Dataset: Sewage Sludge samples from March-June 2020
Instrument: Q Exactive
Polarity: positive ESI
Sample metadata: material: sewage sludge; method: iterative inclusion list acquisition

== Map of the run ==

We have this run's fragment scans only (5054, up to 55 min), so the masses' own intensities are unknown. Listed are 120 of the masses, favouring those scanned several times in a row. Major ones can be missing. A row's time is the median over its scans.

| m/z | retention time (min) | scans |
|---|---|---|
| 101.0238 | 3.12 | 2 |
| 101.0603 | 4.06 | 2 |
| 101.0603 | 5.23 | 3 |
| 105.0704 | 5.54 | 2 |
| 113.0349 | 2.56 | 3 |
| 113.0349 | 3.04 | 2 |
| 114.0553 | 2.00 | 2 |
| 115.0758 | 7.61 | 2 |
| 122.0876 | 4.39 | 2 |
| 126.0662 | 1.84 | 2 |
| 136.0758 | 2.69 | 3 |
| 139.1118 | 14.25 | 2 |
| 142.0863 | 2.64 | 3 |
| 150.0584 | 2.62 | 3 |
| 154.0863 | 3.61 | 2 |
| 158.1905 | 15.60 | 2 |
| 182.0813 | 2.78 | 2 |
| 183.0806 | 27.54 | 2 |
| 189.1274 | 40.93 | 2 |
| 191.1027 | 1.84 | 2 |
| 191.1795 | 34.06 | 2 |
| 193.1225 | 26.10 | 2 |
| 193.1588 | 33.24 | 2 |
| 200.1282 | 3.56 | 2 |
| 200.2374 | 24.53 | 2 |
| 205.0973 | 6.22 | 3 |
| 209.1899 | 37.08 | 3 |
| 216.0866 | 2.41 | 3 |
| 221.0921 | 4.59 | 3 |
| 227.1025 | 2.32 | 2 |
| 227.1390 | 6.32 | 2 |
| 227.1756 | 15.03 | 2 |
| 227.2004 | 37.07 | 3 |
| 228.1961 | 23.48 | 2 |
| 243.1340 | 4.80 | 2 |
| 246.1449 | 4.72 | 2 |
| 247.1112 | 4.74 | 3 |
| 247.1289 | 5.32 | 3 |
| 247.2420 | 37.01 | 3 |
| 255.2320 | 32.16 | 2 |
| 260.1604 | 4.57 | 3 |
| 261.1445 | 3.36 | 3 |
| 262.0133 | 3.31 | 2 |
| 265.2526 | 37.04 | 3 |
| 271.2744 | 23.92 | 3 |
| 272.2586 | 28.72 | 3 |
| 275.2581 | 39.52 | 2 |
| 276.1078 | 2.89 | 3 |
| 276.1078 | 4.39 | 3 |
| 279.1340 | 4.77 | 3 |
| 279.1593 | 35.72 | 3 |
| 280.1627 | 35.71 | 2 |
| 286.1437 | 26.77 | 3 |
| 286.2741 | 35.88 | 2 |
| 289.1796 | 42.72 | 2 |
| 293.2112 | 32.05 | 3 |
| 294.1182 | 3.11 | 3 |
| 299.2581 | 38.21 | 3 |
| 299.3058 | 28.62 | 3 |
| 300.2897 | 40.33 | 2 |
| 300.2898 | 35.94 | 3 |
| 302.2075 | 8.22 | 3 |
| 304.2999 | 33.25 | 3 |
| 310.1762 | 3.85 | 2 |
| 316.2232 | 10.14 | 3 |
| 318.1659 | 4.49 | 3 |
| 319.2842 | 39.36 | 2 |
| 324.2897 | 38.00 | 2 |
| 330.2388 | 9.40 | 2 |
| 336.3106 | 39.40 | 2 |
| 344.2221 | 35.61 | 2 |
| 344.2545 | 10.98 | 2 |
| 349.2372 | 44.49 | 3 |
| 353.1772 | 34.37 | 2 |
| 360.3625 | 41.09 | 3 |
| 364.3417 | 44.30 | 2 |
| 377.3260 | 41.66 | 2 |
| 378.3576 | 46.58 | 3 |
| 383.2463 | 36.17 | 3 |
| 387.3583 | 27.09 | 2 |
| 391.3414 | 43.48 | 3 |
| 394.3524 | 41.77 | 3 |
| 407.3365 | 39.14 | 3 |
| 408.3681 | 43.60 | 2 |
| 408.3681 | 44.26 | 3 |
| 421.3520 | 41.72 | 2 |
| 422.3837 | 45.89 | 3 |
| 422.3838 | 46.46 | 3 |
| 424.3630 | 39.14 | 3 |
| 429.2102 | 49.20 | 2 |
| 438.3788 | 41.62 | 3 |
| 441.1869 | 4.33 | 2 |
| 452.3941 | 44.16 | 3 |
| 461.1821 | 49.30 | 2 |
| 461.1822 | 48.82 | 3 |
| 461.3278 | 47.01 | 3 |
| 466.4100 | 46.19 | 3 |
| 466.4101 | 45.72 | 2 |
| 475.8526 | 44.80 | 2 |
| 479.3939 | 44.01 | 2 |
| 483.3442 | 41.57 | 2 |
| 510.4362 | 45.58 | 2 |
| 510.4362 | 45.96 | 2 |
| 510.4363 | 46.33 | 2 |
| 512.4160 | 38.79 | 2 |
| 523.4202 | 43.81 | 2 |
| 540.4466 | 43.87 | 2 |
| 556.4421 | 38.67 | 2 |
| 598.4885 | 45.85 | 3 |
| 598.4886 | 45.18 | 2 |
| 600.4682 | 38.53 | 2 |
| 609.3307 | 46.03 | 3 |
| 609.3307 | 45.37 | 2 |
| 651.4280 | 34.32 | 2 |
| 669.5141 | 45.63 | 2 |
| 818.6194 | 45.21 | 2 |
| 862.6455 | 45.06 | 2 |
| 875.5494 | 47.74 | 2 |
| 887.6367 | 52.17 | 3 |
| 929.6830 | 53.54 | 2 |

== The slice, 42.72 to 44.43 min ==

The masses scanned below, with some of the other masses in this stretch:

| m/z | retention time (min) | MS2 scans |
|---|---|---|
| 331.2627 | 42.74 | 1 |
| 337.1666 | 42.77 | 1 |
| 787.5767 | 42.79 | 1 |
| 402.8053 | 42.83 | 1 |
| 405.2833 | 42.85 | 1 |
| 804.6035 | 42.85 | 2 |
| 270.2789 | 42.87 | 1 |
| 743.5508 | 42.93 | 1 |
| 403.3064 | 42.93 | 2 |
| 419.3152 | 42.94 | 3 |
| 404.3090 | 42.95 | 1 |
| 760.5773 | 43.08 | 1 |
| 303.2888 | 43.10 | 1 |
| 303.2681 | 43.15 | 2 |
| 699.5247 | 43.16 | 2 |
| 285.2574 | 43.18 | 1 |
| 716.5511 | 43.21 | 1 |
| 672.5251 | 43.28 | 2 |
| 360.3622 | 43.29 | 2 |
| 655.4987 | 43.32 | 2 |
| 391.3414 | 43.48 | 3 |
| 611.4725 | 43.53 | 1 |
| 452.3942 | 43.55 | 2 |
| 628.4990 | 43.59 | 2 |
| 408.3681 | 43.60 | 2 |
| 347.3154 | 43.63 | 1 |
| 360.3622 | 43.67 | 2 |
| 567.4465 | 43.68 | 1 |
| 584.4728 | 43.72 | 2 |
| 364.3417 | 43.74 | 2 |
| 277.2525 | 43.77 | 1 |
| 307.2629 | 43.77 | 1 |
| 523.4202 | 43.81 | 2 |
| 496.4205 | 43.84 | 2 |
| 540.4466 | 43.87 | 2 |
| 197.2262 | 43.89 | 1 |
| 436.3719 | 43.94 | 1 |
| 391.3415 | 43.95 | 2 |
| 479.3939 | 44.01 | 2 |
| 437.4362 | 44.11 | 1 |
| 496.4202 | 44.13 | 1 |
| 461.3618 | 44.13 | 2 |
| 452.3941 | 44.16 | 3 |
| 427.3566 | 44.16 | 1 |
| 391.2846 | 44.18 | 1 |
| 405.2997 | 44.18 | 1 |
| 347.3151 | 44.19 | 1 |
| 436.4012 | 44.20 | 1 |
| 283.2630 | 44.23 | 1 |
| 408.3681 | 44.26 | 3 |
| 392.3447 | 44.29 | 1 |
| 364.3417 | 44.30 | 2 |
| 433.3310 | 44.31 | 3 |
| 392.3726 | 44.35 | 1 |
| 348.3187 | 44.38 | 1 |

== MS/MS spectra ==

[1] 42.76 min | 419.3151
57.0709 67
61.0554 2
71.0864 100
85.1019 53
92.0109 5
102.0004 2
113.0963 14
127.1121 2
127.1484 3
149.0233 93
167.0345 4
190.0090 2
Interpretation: Fragments with one fitting formula: 113.0963 C7H13O+, 85.1019 C6H13+.

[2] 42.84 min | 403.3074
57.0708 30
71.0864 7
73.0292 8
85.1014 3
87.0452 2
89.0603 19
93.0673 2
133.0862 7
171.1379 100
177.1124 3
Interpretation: Ion formula C22H43O6+; adduct and structure open. Estimated probability 1.00.
Possible structures for C22H42O6 [M+H]+ (probability):
Triethylene glycol bis(2-ethylhexanoate), CCCCC(CC)C(=O)OCCOCCOCCOC(=O)C(CC)CCCC: 45%
CCCCC(CC)C(=O)OC(C)OCCOC(C)OC(=O)C(CC)CCCC: 3%
Span 40, CCCCCCCCCCCCCCCC(=O)OCC(O)C1OCC(O)C1O: 3%
CCCC(CCC)C(=O)OCCOCCOCCOC(=O)C(CCC)CCC (in silico): 3%
other: 46%

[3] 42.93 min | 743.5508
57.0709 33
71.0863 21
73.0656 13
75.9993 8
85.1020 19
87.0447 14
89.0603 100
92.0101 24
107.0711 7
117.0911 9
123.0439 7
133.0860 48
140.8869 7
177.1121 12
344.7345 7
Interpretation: Ion formula C38H79O13+; adduct and structure open. Estimated probability 0.98. Likely class: Organooxygen compounds.

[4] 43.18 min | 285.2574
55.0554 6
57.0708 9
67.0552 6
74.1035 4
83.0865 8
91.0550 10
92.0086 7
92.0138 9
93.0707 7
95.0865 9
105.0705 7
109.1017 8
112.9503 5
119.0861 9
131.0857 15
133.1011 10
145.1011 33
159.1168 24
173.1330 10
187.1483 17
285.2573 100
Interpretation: Ion formula C21H33+; adduct and structure open. Estimated probability 0.99.

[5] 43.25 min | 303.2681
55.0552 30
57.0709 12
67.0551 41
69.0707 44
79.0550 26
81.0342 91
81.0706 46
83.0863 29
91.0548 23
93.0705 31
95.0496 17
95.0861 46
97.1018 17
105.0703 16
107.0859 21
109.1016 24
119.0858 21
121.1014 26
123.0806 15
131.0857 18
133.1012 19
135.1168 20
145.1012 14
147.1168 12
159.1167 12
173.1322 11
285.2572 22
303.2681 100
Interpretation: Ion formula C21H35O+; adduct and structure open. Estimated probability 1.00.
Possible structures for C21H34O [M+H]+ (probability):
2-[(8Z,11Z)-heptadeca-8,11-dienyl]furan, CCCCCC=CCC=CCCCCCCCc1ccco1: 11%
other: 89%

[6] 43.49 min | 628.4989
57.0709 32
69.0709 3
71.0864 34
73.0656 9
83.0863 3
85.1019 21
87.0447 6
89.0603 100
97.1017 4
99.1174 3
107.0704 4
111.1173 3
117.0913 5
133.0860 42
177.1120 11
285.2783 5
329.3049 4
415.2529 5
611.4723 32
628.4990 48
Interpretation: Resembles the [M+NH4]+ spectrum of Polidocanol (CCCCCCCCCCCCOCCOCCOCCOCCOCCOCCOCCOCCOCCO, m/z 600.4681); the precursor differs by +C2H4. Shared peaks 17, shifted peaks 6. That gives C32H66O10 ([M+NH4]+). Likely change: C2H4 more (chain two carbons longer, or two methyls).

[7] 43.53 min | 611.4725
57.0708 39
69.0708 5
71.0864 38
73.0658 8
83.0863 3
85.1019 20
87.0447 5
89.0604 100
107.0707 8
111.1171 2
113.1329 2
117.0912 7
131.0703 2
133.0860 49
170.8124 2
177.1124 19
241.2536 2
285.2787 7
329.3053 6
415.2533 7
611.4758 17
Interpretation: Elutes with scan 6, and together they fit one molecule, C32H66O10, as [M+NH4]+ there and [M+H]+ here. [M+H]+ of C32H66O10; a weak lead is CCCCCCCCCCCCCCOCCOCCOCCOCCOCCOCCOCCOCCOCCO or something close to it. Estimated probability 0.55. Likely class: Organooxygen compounds.

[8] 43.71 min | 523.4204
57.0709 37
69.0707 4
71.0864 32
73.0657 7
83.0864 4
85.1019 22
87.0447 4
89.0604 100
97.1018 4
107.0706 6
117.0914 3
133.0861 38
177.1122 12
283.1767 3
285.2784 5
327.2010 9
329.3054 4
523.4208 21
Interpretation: Ion C28H59O8+, likely [M+H]+ of C28H58O8; structure open. Estimated probability 0.98. Likely class: Organooxygen compounds.
Possible structures for C28H58O8 [M+H]+ (probability):
CCCCCCCCCCCCCCOCCOCCOCCOCCOCCOCCOCCO: 48%
CCCCCCCCCCCC(C)COCCOCCOCCOCCOCCOCCOCCO (in silico): 3%
other: 49%

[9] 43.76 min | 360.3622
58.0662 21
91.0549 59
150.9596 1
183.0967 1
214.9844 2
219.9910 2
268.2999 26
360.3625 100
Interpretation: Cetalkonium, CCCCCCCCCCCCCCCC[N+](C)(C)Cc1ccccc1 or a close isomer (C25H46N, [M]+). Estimated probability 0.97. Likely class: Benzene and substituted derivatives.

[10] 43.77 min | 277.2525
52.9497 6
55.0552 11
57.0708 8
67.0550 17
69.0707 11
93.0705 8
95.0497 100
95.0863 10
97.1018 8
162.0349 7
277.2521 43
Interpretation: Ion formula C19H33O+; adduct and structure open. Estimated probability 1.00.
Possible structures (probability):
1-(furan-2-yl)pentadecan-1-ol, CCCCCCCCCCCCCCC(O)c1ccco1 as [M+H-H2O]+: 8%
2-[(E)-pentadec-1-enyl]furan, CCCCCCCCCCCCCC=Cc1ccco1 as [M+H]+: 6%
other: 86%

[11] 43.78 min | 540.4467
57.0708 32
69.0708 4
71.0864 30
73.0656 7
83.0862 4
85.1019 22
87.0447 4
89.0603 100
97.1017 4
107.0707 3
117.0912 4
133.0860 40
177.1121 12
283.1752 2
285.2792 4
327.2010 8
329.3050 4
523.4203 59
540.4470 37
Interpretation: Appears at about the same time as scan 8, and together they fit one molecule, C28H58O8, as [M+H]+ there and [M+NH4]+ here. [M+NH4]+ of C28H58O8; a weak lead is CCCCCCCCCCCCCCOCCOCCOCCOCCOCCOCCOCCO or something close to it. Estimated probability 0.51. Likely class: Organooxygen compounds.

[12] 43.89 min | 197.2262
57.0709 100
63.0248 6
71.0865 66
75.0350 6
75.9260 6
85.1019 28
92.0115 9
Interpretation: Ion formula C14H29+; adduct and structure open. Estimated probability 0.99.
Possible structures for C14H30O [M+H-H2O]+ (probability):
tetradecan-1-ol, CCCCCCCCCCCCCCO: 25%
other: 75%

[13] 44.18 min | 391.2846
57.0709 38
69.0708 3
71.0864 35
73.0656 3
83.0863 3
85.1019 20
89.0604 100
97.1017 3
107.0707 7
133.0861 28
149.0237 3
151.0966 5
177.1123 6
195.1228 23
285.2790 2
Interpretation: Ion formula C24H39O4+; adduct and structure open. Estimated probability 0.99.

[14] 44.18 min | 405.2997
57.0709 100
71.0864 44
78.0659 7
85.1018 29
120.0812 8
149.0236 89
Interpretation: Ion C25H41O4+, likely [M+H]+ of C25H40O4; structure open. Estimated probability 0.98. Likely class: Benzene and substituted derivatives.
Possible structures for C25H40O4 [M+H]+ (probability):
1-O-heptyl 2-O-(8-methylnonyl) benzene-1,2-dicarboxylate, CCCCCCCOC(=O)c1ccccc1C(=O)OCCCCCCCC(C)C: 20%
CC(C)CCCCCCCOC(=O)c1ccccc1C(=O)OCCCCC(C)C (in silico): 10%
CC(C)CCCCCCOC(=O)c1ccccc1C(=O)OCCCCCC(C)C: 5%
CCCCCCCCCCOC(=O)c1ccccc1C(=O)OC(C(C)C)C(C)C: 4%
other: 61%

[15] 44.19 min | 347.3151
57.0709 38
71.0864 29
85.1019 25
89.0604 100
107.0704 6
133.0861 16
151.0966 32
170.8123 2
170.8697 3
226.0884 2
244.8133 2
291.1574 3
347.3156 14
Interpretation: [M+H]+ of C20H42O4; a weak lead is 2-[2-(2-tetradecoxyethoxy)ethoxy]ethanol, CCCCCCCCCCCCCCOCCOCCOCCO or something close to it. Estimated probability 0.59. Likely class: Organooxygen compounds.

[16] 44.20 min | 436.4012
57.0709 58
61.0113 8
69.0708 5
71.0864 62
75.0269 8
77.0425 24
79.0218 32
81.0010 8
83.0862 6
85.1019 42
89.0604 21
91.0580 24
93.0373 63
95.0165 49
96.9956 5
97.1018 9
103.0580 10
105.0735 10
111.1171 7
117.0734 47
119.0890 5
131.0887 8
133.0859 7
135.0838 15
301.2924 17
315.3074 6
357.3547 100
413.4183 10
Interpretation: Fragments with one fitting formula: 111.1171 C8H15+, 97.1018 C7H13+, 89.0604 C4H9O2+, 85.1019 C6H13+, 83.0862 C6H11+. Commonly read as 89.0604 (polyethylene glycol unit), though other structures fit.

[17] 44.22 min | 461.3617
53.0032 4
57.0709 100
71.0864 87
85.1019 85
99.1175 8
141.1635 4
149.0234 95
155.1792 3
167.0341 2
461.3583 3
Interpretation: [M+H]+ of C29H48O4; a weak lead is CC(C)CCCCCCCCOC(=O)c1ccccc1C(=O)OCCCCCCCC(C)C or something close to it. Estimated probability 0.51. Likely class: Benzene and substituted derivatives.
Possible structures for C29H48O4 [M+H]+ (probability):
CC(C)CCCCCCCCOC(=O)c1ccccc1C(=O)OCCCCCCCC(C)C: 16%
1-O-decyl 2-O-undecyl benzene-1,2-dicarboxylate, CCCCCCCCCCCOC(=O)c1ccccc1C(=O)OCCCCCCCCCC: 8%
CC(C)CCCCCCCCCCOC(=O)c1ccccc1C(=O)OCCCCCC(C)C: 5%
1-O-decyl 2-O-(9-methyldecyl) benzene-1,2-dicarboxylate, CCCCCCCCCCOC(=O)c1ccccc1C(=O)OCCCCCCCCC(C)C: 4%
2-O-(8-methylnonyl) 1-O-undecyl benzene-1,2-dicarboxylate, CCCCCCCCCCCOC(=O)c1ccccc1C(=O)OCCCCCCCC(C)C: 3%
other: 64%

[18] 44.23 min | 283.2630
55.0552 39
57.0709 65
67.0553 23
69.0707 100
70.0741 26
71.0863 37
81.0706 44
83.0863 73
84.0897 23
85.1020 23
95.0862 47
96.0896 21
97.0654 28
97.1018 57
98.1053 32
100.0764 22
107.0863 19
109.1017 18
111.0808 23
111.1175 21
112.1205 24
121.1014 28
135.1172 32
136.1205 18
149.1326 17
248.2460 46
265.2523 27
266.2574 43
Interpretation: Ion formula C18H35O2+; adduct and structure open. Estimated probability 1.00.

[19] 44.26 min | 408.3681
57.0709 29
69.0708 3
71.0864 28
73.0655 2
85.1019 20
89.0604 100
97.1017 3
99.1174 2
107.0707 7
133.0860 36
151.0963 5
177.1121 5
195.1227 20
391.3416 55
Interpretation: [M+NH4]+ of C22H46O5; a weak lead is 2-[2-[2-(2-tetradecoxyethoxy)ethoxy]ethoxy]ethanol, CCCCCCCCCCCCCCOCCOCCOCCOCCO or something close to it. Estimated probability 0.69. Likely class: Organooxygen compounds.

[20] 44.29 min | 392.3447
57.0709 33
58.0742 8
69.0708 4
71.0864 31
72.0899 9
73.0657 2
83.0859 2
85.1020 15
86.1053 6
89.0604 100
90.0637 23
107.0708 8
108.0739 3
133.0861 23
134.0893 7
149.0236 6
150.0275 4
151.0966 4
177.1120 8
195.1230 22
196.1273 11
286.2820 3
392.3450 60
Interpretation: Best ion formula, uncertain: C22H47O5+. What was isolated is the M+1 isotope of that ion. Estimated probability 0.65.

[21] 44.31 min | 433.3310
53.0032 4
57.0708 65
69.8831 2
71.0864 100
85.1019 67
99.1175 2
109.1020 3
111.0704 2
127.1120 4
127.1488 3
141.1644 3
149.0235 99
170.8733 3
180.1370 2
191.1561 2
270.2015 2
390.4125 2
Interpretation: Ion C27H45O4+, likely [M+H]+ of C27H44O4; structure open. Estimated probability 0.92. Likely class: Benzene and substituted derivatives.
Possible structures for C27H44O4 [M+H]+ (probability):
CC(C)CCCCCCCOC(=O)c1ccccc1C(=O)OCCCCCCC(C)C: 14%
2-O-decyl 1-O-nonyl benzene-1,2-dicarboxylate, CCCCCCCCCCOC(=O)c1ccccc1C(=O)OCCCCCCCCC: 9%
other: 77%

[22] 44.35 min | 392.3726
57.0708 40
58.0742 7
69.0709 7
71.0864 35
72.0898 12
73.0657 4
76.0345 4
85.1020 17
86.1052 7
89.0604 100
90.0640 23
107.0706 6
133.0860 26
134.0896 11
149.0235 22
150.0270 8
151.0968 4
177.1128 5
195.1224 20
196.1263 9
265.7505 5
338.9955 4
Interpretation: [M+NH4]+ of C22H46O4; a weak lead is 2-[2-(2-hexadecoxyethoxy)ethoxy]ethanol, CCCCCCCCCCCCCCCCOCCOCCOCCO or something close to it. Estimated probability 0.52. Likely class: Organooxygen compounds.
Possible structures for C22H46O4 [M+NH4]+ (probability):
2-[2-(2-hexadecoxyethoxy)ethoxy]ethanol, CCCCCCCCCCCCCCCCOCCOCCOCCO: 40%
other: 60%

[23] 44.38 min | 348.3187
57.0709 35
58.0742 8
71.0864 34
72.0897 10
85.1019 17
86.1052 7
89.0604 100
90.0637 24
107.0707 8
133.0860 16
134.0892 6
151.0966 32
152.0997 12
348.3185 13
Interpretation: Best ion formula, uncertain: C20H43O4+. What was isolated is the M+1 isotope of that ion. Estimated probability 0.69.

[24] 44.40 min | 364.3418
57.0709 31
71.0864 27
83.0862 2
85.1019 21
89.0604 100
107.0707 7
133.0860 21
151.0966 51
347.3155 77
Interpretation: [M+NH4]+ of C20H42O4; a weak lead is 2-[2-(2-tetradecoxyethoxy)ethoxy]ethanol, CCCCCCCCCCCCCCOCCOCCOCCO or something close to it. Estimated probability 0.59. Likely class: Organooxygen compounds.

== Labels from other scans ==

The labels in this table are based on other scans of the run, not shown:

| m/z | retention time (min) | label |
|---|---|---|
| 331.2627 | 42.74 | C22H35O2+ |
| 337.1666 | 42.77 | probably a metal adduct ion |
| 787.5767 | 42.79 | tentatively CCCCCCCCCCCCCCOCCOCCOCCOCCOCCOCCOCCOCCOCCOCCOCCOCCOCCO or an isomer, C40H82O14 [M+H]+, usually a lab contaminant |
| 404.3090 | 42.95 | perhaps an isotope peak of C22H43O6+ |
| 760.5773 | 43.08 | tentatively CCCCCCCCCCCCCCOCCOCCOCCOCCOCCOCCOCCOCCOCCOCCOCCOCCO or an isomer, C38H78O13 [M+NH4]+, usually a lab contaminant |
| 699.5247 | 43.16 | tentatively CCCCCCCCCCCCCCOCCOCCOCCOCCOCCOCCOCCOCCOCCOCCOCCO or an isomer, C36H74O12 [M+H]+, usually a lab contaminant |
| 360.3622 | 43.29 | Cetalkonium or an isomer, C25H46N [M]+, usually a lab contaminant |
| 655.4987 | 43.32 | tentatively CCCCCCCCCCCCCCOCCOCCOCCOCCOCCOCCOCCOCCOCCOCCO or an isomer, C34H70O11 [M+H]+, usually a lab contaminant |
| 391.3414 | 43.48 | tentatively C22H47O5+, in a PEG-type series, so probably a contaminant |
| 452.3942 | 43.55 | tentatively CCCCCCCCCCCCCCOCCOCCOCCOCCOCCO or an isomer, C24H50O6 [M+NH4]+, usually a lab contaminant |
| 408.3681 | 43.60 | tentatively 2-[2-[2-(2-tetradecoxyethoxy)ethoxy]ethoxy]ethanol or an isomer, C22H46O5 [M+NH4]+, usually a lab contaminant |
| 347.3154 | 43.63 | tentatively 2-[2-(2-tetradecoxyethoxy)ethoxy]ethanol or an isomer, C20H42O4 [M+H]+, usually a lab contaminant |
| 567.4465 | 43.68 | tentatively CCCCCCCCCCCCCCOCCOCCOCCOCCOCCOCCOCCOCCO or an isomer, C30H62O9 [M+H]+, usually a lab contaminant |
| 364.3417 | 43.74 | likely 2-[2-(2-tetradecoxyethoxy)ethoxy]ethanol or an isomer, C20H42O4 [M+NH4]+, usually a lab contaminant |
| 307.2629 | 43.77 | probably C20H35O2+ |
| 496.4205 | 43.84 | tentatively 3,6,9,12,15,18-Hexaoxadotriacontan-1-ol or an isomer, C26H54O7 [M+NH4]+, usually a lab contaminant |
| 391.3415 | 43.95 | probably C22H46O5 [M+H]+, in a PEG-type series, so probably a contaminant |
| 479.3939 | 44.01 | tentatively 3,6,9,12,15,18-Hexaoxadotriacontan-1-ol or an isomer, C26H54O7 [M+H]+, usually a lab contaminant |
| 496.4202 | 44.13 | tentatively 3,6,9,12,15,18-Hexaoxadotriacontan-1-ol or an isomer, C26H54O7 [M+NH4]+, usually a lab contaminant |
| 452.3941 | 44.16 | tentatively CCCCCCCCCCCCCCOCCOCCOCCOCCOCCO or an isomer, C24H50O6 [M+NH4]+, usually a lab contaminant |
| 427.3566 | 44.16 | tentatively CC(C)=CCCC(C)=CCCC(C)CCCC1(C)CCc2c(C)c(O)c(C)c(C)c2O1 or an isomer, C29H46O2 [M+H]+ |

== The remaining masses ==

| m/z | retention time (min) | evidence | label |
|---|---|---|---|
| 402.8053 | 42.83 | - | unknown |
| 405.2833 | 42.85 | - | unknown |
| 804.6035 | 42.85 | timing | probably [M+NH4]+ of the molecule that gives 787.5767 (C40H82O14), usually a lab contaminant |
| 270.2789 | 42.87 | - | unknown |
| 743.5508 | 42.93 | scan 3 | C38H79O13+, in a PEG-type series, so probably a contaminant |
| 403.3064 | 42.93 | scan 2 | C22H43O6+ |
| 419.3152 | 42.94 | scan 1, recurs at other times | unknown (perhaps background, or a peak's tail) |
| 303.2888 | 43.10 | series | likely a PEG-type polymer or detergent, one of a series with steps of C2H4O |
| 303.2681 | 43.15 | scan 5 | C21H35O+ |
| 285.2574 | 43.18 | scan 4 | C21H33+ |
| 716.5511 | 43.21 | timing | probably [M+NH4]+ of the molecule that gives 699.5247 (C36H74O12), usually a lab contaminant |
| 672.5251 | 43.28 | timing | probably [M+NH4]+ of the molecule that gives 655.4987 (C34H70O11), usually a lab contaminant |
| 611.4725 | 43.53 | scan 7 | tentatively CCCCCCCCCCCCCCOCCOCCOCCOCCOCCOCCOCCOCCOCCO or an isomer, C32H66O10 [M+H]+, usually a lab contaminant |
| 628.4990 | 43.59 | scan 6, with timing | probably [M+NH4]+ of the molecule that gives 611.4725 (tentatively CCCCCCCCCCCCCCOCCOCCOCCOCCOCCOCCOCCOCCOCCO or an isomer), usually a lab contaminant |
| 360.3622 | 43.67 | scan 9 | Cetalkonium or an isomer, C25H46N [M]+, usually a lab contaminant |
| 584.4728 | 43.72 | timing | probably [M+NH4]+ of the molecule that gives 567.4465 (tentatively CCCCCCCCCCCCCCOCCOCCOCCOCCOCCOCCOCCOCCO or an isomer), usually a lab contaminant |
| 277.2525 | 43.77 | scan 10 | C19H33O+ |
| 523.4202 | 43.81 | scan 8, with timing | probably [M+H]+ of the molecule that gives 540.4466 (tentatively CCCCCCCCCCCCCCOCCOCCOCCOCCOCCOCCOCCO or an isomer), usually a lab contaminant |
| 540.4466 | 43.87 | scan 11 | tentatively CCCCCCCCCCCCCCOCCOCCOCCOCCOCCOCCOCCO or an isomer, C28H58O8 [M+NH4]+, usually a lab contaminant |
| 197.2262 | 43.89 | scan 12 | C14H29+ |
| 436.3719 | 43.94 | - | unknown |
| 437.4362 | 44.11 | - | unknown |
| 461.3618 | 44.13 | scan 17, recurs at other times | tentatively CC(C)CCCCCCCCOC(=O)c1ccccc1C(=O)OCCCCCCCC(C)C or an isomer, C29H48O4 [M+H]+, usually a lab contaminant (perhaps background, or a peak's tail) |
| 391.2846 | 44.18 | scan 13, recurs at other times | C24H39O4+ (perhaps background, or a peak's tail) |
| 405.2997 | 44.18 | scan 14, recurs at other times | probably C25H40O4 [M+H]+ (perhaps background, or a peak's tail) |
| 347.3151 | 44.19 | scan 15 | tentatively 2-[2-(2-tetradecoxyethoxy)ethoxy]ethanol or an isomer, C20H42O4 [M+H]+, usually a lab contaminant |
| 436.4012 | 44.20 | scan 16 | unknown |
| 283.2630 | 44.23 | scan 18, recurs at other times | C18H35O2+ (perhaps background, or a peak's tail) |
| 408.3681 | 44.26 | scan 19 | tentatively 2-[2-[2-(2-tetradecoxyethoxy)ethoxy]ethoxy]ethanol or an isomer, C22H46O5 [M+NH4]+, usually a lab contaminant |
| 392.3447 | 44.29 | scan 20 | perhaps an isotope peak of C22H47O5+ |
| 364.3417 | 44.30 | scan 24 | tentatively 2-[2-(2-tetradecoxyethoxy)ethoxy]ethanol or an isomer, C20H42O4 [M+NH4]+, usually a lab contaminant |
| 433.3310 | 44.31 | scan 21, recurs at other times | probably C27H44O4 [M+H]+ (perhaps background, or a peak's tail) |
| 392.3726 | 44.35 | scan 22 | tentatively 2-[2-(2-hexadecoxyethoxy)ethoxy]ethanol or an isomer, C22H46O4 [M+NH4]+, usually a lab contaminant |
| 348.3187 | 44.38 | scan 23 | perhaps an isotope peak of C20H43O4+ |

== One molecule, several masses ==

- At 42.79 min, 2 masses probably come from one molecule, tentatively CCCCCCCCCCCCCCOCCOCCOCCOCCOCCOCCOCCOCCOCCOCCOCCOCCOCCO or an isomer (C40H82O14), usually a lab contaminant: 787.5767 [M+H]+ and 804.6035 [M+NH4]+.
- At 43.16 min, 2 masses probably come from one molecule, tentatively CCCCCCCCCCCCCCOCCOCCOCCOCCOCCOCCOCCOCCOCCOCCOCCO or an isomer (C36H74O12), usually a lab contaminant: 699.5247 [M+H]+ and 716.5511 [M+NH4]+.
- At 43.32 min, 2 masses probably come from one molecule, tentatively CCCCCCCCCCCCCCOCCOCCOCCOCCOCCOCCOCCOCCOCCOCCO or an isomer (C34H70O11), usually a lab contaminant: 655.4987 [M+H]+ and 672.5251 [M+NH4]+.
- At 43.53 min, 2 masses probably come from one molecule, tentatively CCCCCCCCCCCCCCOCCOCCOCCOCCOCCOCCOCCOCCOCCO or an isomer (C32H66O10), usually a lab contaminant: 611.4725 [M+H]+ and 628.4990 [M+NH4]+.
- At 43.68 min, 2 masses probably come from one molecule, tentatively CCCCCCCCCCCCCCOCCOCCOCCOCCOCCOCCOCCOCCO or an isomer (C30H62O9), usually a lab contaminant: 567.4465 [M+H]+ and 584.4728 [M+NH4]+.
- At 43.87 min, 2 masses probably come from one molecule, tentatively CCCCCCCCCCCCCCOCCOCCOCCOCCOCCOCCOCCO or an isomer (C28H58O8), usually a lab contaminant: 540.4466 [M+NH4]+ and 523.4202 [M+H]+.